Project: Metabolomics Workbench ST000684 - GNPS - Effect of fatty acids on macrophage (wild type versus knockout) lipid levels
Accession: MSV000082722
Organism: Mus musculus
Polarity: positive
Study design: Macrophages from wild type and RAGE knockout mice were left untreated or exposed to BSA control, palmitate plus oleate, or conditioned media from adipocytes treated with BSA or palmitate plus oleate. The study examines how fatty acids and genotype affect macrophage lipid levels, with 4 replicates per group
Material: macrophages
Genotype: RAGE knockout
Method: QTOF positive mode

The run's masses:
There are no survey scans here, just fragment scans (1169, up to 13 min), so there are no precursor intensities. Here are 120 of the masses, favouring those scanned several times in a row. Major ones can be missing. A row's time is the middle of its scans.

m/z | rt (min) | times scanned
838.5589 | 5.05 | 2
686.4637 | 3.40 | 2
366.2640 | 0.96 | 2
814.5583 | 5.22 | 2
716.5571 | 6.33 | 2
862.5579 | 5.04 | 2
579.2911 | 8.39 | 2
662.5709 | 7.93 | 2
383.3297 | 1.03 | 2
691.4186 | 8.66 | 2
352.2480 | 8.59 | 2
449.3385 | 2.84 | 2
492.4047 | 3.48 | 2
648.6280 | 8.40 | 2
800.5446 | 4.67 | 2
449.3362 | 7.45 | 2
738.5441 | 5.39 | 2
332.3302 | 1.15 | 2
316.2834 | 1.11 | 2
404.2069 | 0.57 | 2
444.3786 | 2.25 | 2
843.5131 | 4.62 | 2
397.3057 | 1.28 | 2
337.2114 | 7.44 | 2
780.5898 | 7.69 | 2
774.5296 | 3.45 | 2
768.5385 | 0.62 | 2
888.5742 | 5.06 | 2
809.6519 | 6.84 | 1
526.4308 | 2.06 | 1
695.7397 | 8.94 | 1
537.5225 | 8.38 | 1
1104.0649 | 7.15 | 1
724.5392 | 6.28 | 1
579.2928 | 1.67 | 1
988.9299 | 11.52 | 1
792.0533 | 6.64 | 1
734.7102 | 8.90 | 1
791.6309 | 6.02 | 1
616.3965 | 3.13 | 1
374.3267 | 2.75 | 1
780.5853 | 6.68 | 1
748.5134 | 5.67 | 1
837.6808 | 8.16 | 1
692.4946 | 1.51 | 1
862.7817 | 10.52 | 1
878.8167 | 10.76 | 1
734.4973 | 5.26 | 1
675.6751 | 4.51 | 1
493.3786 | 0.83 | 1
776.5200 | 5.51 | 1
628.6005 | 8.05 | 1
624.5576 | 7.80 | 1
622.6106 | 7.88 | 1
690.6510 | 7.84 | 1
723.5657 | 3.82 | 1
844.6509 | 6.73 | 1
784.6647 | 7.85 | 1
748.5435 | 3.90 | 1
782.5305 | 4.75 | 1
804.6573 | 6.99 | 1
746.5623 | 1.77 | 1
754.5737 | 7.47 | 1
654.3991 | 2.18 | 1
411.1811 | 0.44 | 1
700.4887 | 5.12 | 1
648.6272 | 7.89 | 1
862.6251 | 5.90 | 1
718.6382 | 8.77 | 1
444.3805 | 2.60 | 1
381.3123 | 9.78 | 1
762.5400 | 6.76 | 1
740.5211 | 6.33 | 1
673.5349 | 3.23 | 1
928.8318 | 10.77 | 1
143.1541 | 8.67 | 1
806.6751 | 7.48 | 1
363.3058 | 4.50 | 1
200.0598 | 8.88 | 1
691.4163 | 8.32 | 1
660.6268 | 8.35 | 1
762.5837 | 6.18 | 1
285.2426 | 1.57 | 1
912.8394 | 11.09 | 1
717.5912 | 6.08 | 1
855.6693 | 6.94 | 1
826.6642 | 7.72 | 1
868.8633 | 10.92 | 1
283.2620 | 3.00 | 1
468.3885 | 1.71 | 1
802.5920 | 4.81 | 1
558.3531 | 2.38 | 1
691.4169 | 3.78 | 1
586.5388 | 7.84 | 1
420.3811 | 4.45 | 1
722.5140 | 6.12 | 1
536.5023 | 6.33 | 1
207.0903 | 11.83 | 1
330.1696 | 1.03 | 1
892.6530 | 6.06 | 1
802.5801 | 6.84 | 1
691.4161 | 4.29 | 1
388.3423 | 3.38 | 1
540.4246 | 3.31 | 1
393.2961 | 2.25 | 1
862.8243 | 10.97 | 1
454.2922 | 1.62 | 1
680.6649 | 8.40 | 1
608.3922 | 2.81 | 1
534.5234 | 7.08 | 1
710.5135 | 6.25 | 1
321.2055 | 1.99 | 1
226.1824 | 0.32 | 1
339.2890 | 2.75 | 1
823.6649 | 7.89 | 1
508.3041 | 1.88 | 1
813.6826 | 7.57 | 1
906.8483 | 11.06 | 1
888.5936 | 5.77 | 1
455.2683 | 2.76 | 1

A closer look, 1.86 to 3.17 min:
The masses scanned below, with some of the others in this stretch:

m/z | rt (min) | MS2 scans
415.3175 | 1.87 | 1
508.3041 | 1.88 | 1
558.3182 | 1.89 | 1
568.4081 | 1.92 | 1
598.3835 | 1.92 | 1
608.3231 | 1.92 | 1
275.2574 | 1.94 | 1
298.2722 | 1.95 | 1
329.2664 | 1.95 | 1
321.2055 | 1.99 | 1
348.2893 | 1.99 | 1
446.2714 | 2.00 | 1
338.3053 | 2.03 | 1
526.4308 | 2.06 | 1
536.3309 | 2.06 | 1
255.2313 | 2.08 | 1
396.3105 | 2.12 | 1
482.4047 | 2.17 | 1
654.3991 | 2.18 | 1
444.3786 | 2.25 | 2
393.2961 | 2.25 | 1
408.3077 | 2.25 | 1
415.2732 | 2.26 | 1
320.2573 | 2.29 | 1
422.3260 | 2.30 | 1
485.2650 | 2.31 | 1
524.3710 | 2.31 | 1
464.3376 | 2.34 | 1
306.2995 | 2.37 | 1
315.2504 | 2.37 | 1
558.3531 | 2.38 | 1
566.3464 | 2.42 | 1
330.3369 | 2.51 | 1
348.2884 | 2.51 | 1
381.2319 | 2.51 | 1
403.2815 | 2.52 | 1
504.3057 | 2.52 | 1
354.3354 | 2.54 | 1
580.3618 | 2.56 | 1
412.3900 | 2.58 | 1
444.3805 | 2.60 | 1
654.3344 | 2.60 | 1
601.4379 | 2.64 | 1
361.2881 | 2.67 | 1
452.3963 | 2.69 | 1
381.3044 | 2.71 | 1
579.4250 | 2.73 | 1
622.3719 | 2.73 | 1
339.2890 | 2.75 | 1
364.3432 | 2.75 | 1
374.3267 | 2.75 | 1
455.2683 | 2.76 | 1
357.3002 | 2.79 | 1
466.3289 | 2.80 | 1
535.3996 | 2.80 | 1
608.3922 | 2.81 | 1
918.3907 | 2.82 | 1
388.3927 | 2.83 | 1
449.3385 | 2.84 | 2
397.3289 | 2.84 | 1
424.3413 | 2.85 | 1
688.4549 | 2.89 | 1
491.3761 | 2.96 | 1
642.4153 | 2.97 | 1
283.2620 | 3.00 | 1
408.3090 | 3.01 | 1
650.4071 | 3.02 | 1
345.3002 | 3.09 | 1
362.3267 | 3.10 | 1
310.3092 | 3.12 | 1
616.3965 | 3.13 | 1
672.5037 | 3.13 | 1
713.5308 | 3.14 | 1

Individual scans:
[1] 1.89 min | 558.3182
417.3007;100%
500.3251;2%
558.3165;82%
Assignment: Ion formula C28H49NO8P+; adduct and structure open. Estimated probability 0.97. Likely class: Glycerophospholipids.
Peaks:
417.3007: C26H41O4+ (C2H8NO4P lost)
558.3165: C28H49NO8P+ (precursor)

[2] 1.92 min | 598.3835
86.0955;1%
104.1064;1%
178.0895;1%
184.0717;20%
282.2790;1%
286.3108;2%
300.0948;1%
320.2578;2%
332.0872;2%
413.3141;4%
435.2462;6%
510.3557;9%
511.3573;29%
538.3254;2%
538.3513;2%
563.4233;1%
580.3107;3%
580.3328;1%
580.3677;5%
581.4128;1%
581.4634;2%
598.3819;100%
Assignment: lysophosphatidylcholine; LPC 24:5; C32H56NO7P; [M+H]+.
Peaks:
86.0955: C5H12N+
104.1064: C5H14NO+
282.2790: C18H36NO+
286.3108: C18H40NO+
320.2578: C20H34NO2+
332.0872: C13H19NO7P+
538.3254: C29H49NO6P+ (C3H8O lost)
598.3819: C32H57NO7P+ (precursor)

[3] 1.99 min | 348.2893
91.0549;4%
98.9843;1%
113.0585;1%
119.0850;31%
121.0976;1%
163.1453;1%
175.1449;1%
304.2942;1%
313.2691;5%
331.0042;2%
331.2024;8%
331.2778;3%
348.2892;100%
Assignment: Ion formula C22H38NO2+; adduct and structure open. Estimated probability 1.00.
Peaks:
91.0549: C7H7+
119.0850: C9H11+
348.2892: C22H38NO2+ (precursor)

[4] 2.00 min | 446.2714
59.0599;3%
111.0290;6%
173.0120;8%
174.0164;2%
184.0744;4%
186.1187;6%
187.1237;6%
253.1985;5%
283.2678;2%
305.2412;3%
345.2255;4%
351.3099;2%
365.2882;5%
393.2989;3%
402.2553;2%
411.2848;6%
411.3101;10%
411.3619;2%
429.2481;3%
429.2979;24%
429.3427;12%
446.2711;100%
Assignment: By mass alone: 59.0599 C2H7N2+.

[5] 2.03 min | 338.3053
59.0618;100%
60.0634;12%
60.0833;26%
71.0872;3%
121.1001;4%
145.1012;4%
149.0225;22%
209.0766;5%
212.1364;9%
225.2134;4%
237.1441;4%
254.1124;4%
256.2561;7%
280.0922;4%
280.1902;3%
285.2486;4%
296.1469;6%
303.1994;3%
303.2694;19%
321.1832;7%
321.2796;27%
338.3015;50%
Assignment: Precursor loses NH3 to 321.2796, H2O + NH3 to 303.2694.

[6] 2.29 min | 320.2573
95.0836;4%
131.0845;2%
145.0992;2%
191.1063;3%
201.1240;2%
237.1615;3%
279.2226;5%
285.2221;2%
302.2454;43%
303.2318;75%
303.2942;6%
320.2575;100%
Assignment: Best ion formula, uncertain: C20H34NO2+. This ion alone may not settle the call. Estimated probability 0.53.
Peaks:
191.1063: C12H15O2+ (C8H19N lost)
303.2318: C20H31O2+ (NH3 lost)
320.2575: C20H34NO2+ (precursor)

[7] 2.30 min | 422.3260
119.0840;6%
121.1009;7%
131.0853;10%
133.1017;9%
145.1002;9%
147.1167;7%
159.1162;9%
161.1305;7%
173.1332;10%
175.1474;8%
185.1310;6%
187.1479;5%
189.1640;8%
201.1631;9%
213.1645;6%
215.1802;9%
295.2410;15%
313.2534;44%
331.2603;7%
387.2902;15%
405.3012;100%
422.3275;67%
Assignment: Ion formula C25H44NO4+; adduct and structure open. Estimated probability 1.00. Likely class: Glycerolipids.
Peaks:
121.1009: C9H13+
131.0853: C10H11+
133.1017: C10H13+
145.1002: C11H13+
147.1167: C11H15+
159.1162: C12H15+
173.1332: C13H17+
175.1474: C13H19+
185.1310: C14H17+
187.1479: C14H19+
189.1640: C14H21+
201.1631: C15H21+
213.1645: C16H21+
215.1802: C16H23+
295.2410: C22H31+
313.2534: C22H33O+
387.2902: C25H39O3+ (H2O + NH3 lost)
405.3012: C25H41O4+ (NH3 lost)
422.3275: C25H44NO4+ (precursor)

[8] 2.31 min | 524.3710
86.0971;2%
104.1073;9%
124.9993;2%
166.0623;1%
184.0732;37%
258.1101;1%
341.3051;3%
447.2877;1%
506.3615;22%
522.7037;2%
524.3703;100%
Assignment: Lipid: LPC 18:0 (C26H54NO7P, [M+H]+).
Peaks:
86.0971: C5H12N+
104.1073: C5H14NO+
124.9993: C2H6O4P+
184.0732: C5H15NO4P+
341.3051: C21H41O3+ (C5H14NO4P lost)
506.3615: C26H53NO6P+ (H2O lost)
524.3703: C26H55NO7P+ (precursor)

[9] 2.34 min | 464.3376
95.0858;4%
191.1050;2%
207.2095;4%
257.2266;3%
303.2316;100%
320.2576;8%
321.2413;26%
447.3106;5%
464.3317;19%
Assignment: Ion formula C27H46NO5+; adduct and structure open. Estimated probability 0.99.
Peaks:
95.0858: C7H11+
303.2316: C20H31O2+ (C7H15NO3 lost)
320.2576: C20H34NO2+ (C7H12O3 lost)
321.2413: C20H33O3+ (C7H13NO2 lost)
447.3106: C27H43O5+ (NH3 lost)
464.3317: C27H46NO5+ (precursor)
Possible structures for C27H42O5 [M+NH4]+ (probability):
CC(C)CCCC(C)C1CCC2C(=CC(=O)OC3(C)CCC(O)CC3=O)C(=O)CCC21C 0.18
not listed 0.82

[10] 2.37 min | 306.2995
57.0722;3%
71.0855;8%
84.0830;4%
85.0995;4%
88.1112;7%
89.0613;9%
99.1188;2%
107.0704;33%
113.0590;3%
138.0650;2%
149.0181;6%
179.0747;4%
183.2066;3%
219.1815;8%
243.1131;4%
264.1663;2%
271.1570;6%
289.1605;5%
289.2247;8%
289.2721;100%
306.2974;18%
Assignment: Precursor loses NH3 to 289.2721. By mass alone: 107.0704 C4H11O3+, 88.1112 C5H14N+, 71.0855 C5H11+.

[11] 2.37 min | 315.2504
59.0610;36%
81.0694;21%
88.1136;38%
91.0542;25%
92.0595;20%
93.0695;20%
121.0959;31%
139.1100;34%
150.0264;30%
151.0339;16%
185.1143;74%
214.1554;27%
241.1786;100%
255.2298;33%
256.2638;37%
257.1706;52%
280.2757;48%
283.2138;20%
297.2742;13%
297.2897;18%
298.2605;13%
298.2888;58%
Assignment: Precursor loses C2H4O2 to 255.2298. By mass alone: 93.0695 C7H9+, 91.0542 C7H7+, 81.0694 C6H9+, 59.0610 C2H7N2+.

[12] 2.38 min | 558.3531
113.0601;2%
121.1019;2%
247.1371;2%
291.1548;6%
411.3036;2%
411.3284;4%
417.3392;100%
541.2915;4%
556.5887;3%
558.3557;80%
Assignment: LPE 24:4, C29H52NO7P, [M+H]+; lysophosphatidylethanolamine by its class-specific fragments. The chain is known only by its carbons and double bonds.

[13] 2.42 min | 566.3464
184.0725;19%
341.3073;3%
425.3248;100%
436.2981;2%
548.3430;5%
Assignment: Ion formula C27H53NO9P+; adduct and structure open. Estimated probability 0.98. Likely class: Glycerophospholipids.
Peaks:
184.0725: C5H15NO4P+
425.3248: C25H45O5+ (C2H8NO4P lost)

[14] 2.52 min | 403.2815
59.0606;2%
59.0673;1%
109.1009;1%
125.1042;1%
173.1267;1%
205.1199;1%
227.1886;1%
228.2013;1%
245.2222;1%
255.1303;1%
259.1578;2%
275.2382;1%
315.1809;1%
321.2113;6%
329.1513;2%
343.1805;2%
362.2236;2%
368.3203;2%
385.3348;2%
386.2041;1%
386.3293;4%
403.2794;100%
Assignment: Ion formula C23H40NaO4+; adduct and structure open. This ion alone may not settle the call.

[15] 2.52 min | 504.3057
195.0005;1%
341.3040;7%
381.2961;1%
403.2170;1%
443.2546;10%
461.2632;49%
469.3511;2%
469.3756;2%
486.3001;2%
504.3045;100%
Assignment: LPE 18:0, C23H48NO7P, [M+Na]+ (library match). The spectrum gives chain length, not branching or attachment site. Belongs to lysophosphatidylethanolamine.
Peaks:
341.3040: C21H41O3+ (C2H7NNaO4P lost)
381.2961: C21H42NaO4+ (C2H6NO3P lost)
443.2546: C21H41NaO6P+ (C2H7NO lost)
461.2632: C21H43NaO7P+ (C2H5N lost)
504.3045: C23H48NNaO7P+ (precursor)

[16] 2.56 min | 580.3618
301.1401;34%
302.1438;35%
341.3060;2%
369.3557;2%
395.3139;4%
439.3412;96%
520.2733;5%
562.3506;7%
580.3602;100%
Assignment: Candidate ion formulas, none certain: C28H55NO9P+ 0.83. The first would be C28H54NO9P as [M+H]+. Under C28H55NO9P+: assigned ions: 562.3506 C28H53NO8P+, 439.3412 C26H47O5+, 301.1401 C11H26O7P+. Precursor loses C2H8NO4P to 439.3412.

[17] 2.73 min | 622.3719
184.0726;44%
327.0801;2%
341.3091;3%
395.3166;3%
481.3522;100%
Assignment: Ion formula C30H57NO10P+; adduct and structure open. Estimated probability 0.99. Likely class: Glycerophospholipids.
Peaks:
184.0726: C5H15NO4P+
481.3522: C28H49O6+ (C2H8NO4P lost)

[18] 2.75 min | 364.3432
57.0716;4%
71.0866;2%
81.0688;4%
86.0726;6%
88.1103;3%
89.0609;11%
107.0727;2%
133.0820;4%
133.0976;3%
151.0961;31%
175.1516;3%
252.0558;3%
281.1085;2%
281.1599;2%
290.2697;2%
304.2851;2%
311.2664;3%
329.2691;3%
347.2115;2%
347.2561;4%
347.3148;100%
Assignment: Likely formula C20H42O4 ([M+NH4]+, ion C20H46NO4+). Estimated probability 0.90. Likely class: Organooxygen compounds.
Peaks:
151.0961: C6H15O4+
347.3148: C20H43O4+ (NH3 lost)
Possible structures for C20H42O4 [M+NH4]+ (probability):
2-[2-(2-tetradecoxyethoxy)ethoxy]ethanol, CCCCCCCCCCCCCCOCCOCCOCCO 0.51
not listed 0.49

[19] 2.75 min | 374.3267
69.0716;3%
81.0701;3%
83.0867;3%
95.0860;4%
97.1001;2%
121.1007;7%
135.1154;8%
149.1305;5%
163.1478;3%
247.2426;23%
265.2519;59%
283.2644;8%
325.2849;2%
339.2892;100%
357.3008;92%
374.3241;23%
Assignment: [M+NH4]+ of MG 18:1, C21H40O4. Estimated probability 0.91.
Peaks:
95.0860: C7H11+
121.1007: C9H13+
247.2426: C18H31+
265.2519: C18H33O+
283.2644: C18H35O2+ (C3H9NO2 lost)
339.2892: C21H39O3+ (H2O + NH3 lost)
357.3008: C21H41O4+ (NH3 lost)
374.3241: C21H44NO4+ (precursor)

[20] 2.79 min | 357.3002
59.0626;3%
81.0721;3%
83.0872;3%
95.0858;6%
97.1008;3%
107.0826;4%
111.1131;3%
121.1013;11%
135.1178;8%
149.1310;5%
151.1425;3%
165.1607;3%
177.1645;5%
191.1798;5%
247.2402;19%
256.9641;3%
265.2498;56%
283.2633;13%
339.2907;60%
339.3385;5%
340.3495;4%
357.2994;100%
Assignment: Comes out with scan 19, and the two masses fit one molecule, C21H40O4, as [M+NH4]+ there and [M+H]+ here. Lipid MG 18:1 (C21H40O4, [M+H]+), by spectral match. (monoacylglycerol).
Peaks:
95.0858: C7H11+
97.1008: C7H13+
121.1013: C9H13+
177.1645: C13H21+
191.1798: C14H23+
247.2402: C18H31+
283.2633: C18H35O2+ (C3H6O2 lost)
339.2907: C21H39O3+ (H2O lost)
357.2994: C21H41O4+ (precursor)

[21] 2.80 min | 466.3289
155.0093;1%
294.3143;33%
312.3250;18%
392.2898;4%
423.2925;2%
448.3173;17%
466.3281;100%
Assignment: Likely formula C23H48NO6P ([M+H]+, ion C23H49NO6P+). Estimated probability 0.98. Likely class: Glycerophospholipids.
Peaks:
294.3143: C20H40N+ (C3H9O6P lost)
312.3250: C20H42NO+ (C3H7O5P lost)
392.2898: C20H43NO4P+ (C3H6O2 lost)
448.3173: C23H47NO5P+ (H2O lost)
466.3281: C23H49NO6P+ (precursor)

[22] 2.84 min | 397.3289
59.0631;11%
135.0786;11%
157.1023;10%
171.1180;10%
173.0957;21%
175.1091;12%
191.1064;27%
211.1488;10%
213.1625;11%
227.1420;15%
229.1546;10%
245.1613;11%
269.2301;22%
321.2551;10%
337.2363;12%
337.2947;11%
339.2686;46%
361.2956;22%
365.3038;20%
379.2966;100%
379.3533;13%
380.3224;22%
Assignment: Precursor loses CH4O to 365.3038.

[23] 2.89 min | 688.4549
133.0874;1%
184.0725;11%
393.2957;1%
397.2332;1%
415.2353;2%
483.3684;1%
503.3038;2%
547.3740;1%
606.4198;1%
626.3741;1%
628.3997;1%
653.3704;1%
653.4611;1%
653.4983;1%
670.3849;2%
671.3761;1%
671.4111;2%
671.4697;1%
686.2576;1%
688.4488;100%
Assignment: Tentatively the lipid PS O-30:3 (C36H66NO9P, [M+H]+). Estimated probability 0.67.
Peaks:
184.0725: C5H15NO4P+
397.2332: C18H38O7P+
483.3684: C28H51O6+
547.3740: C29H56O7P+ (C7H11NO2 lost)
628.3997: C33H59NO8P+ (C3H8O lost)
688.4488: C36H67NO9P+ (precursor)

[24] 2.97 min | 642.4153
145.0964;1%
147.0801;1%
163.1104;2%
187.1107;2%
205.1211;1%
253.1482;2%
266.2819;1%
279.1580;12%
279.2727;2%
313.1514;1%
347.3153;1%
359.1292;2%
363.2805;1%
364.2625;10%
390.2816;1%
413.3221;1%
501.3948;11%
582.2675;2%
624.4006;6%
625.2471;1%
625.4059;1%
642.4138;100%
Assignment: Lipid: PE 29:4 (C34H60NO8P, [M+H]+). Only the total of carbons and double bonds is known.
Peaks:
147.0801: C10H11O+
187.1107: C13H15O+
205.1211: C13H17O2+
279.1580: C16H23O4+
347.3153: C20H43O4+
364.2625: C18H39NO4P+
413.3221: C31H41+
501.3948: C32H53O4+ (C2H8NO4P lost)
624.4006: C34H59NO7P+ (H2O lost)
642.4138: C34H61NO8P+ (precursor)

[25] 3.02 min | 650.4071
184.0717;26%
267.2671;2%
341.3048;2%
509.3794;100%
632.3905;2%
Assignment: Ion formula C32H61NO10P+; adduct and structure open.

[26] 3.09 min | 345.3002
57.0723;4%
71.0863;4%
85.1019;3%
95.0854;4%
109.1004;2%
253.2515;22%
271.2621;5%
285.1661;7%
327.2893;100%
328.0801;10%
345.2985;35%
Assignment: Ion formula C20H41O4+; adduct and structure open. Estimated probability 1.00. Likely class: Glycerolipids.
Peaks:
253.2515: C17H33O+ (C3H8O3 lost)
271.2621: C17H35O2+ (C3H6O2 lost)
327.2893: C20H39O3+ (H2O lost)
345.2985: C20H41O4+ (precursor)

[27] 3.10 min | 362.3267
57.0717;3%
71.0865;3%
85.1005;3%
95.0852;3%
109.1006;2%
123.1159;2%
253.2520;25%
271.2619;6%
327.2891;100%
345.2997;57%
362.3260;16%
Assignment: Likely the lipid MG 17:0 (C20H40O4, [M+NH4]+). Estimated probability 0.83.
Peaks:
253.2520: C17H33O+
271.2619: C17H35O2+ (C3H9NO2 lost)
327.2891: C20H39O3+ (H2O + NH3 lost)
345.2997: C20H41O4+ (NH3 lost)
362.3260: C20H44NO4+ (precursor)

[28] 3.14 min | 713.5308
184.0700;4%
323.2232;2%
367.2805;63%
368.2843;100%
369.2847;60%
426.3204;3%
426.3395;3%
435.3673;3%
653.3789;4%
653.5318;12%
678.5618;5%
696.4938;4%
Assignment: Ion formula C39H73N2O9+; adduct and structure open. This ion alone may not settle the call. Estimated probability 0.94.
Peaks:
367.2805: C17H39N2O6+

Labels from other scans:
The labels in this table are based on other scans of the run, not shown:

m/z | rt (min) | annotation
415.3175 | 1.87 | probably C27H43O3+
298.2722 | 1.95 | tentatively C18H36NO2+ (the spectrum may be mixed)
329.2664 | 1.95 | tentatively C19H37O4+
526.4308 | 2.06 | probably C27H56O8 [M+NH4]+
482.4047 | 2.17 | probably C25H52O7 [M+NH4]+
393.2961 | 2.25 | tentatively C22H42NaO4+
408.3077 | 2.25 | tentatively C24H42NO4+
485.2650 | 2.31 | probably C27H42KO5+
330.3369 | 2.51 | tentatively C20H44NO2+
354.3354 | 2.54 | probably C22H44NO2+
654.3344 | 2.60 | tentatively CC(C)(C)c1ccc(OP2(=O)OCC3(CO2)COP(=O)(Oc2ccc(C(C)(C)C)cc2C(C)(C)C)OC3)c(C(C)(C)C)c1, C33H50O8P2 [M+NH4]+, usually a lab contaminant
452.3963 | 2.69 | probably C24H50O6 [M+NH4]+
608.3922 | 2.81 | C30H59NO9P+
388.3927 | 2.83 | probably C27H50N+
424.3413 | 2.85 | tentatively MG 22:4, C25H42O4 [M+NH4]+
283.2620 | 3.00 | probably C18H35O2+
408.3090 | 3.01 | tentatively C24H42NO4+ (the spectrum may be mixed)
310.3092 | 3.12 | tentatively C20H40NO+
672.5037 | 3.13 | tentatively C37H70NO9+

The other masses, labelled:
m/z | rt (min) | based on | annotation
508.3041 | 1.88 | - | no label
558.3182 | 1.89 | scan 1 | C28H49NO8P+
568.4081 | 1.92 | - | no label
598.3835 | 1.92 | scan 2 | LPC 24:5, C32H56NO7P [M+H]+
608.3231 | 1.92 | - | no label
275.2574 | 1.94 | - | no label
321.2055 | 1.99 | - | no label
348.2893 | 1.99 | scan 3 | C22H38NO2+
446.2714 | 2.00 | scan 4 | no label
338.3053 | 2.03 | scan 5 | no label
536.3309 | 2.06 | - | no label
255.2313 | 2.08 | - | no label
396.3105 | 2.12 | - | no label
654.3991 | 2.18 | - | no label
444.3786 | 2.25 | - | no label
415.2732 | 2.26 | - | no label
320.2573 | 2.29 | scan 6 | tentatively C20H34NO2+
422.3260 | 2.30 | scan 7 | C25H44NO4+
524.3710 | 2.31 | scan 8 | LPC 18:0, C26H54NO7P [M+H]+
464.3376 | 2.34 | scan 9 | C27H46NO5+
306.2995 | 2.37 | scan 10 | no label
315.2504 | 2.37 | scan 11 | no label
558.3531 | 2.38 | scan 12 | LPE 24:4, C29H52NO7P [M+H]+
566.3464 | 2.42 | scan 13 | C27H53NO9P+
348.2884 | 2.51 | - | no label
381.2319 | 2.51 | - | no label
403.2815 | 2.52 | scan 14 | probably C23H40NaO4+
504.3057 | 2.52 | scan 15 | putatively LPE 18:0, C23H48NO7P [M+Na]+
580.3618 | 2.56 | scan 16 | no label
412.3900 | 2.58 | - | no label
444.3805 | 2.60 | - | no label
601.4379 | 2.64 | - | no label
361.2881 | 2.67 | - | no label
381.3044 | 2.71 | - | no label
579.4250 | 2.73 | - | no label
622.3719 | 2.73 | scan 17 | C30H57NO10P+
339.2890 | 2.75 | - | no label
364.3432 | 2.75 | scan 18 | probably C20H42O4 [M+NH4]+
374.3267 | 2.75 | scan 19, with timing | probably [M+NH4]+ of the molecule that gives 357.3002 (putatively MG 18:1)
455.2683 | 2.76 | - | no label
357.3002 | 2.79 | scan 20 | putatively MG 18:1, C21H40O4 [M+H]+
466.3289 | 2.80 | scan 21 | probably C23H48NO6P [M+H]+
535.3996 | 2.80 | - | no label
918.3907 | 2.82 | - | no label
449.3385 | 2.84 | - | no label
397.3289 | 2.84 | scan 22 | no label
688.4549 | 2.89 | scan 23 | tentatively PS O-30:3, C36H66NO9P [M+H]+
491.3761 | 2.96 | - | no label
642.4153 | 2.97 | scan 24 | PE 29:4, C34H60NO8P [M+H]+
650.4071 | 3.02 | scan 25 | probably C32H61NO10P+
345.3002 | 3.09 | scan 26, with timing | probably [M+H]+ of the molecule that gives 362.3267 (likely MG 17:0)
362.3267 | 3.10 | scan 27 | likely MG 17:0, C20H40O4 [M+NH4]+
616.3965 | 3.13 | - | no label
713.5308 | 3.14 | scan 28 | probably C39H73N2O9+

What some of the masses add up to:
- At 2.79 min, 2 masses probably come from one molecule, putatively MG 18:1 (C21H40O4): 357.3002 [M+H]+ and 374.3267 [M+NH4]+.
- At 3.10 min, 2 masses probably come from one molecule, likely MG 17:0 (C20H40O4): 362.3267 [M+NH4]+ and 345.3002 [M+H]+.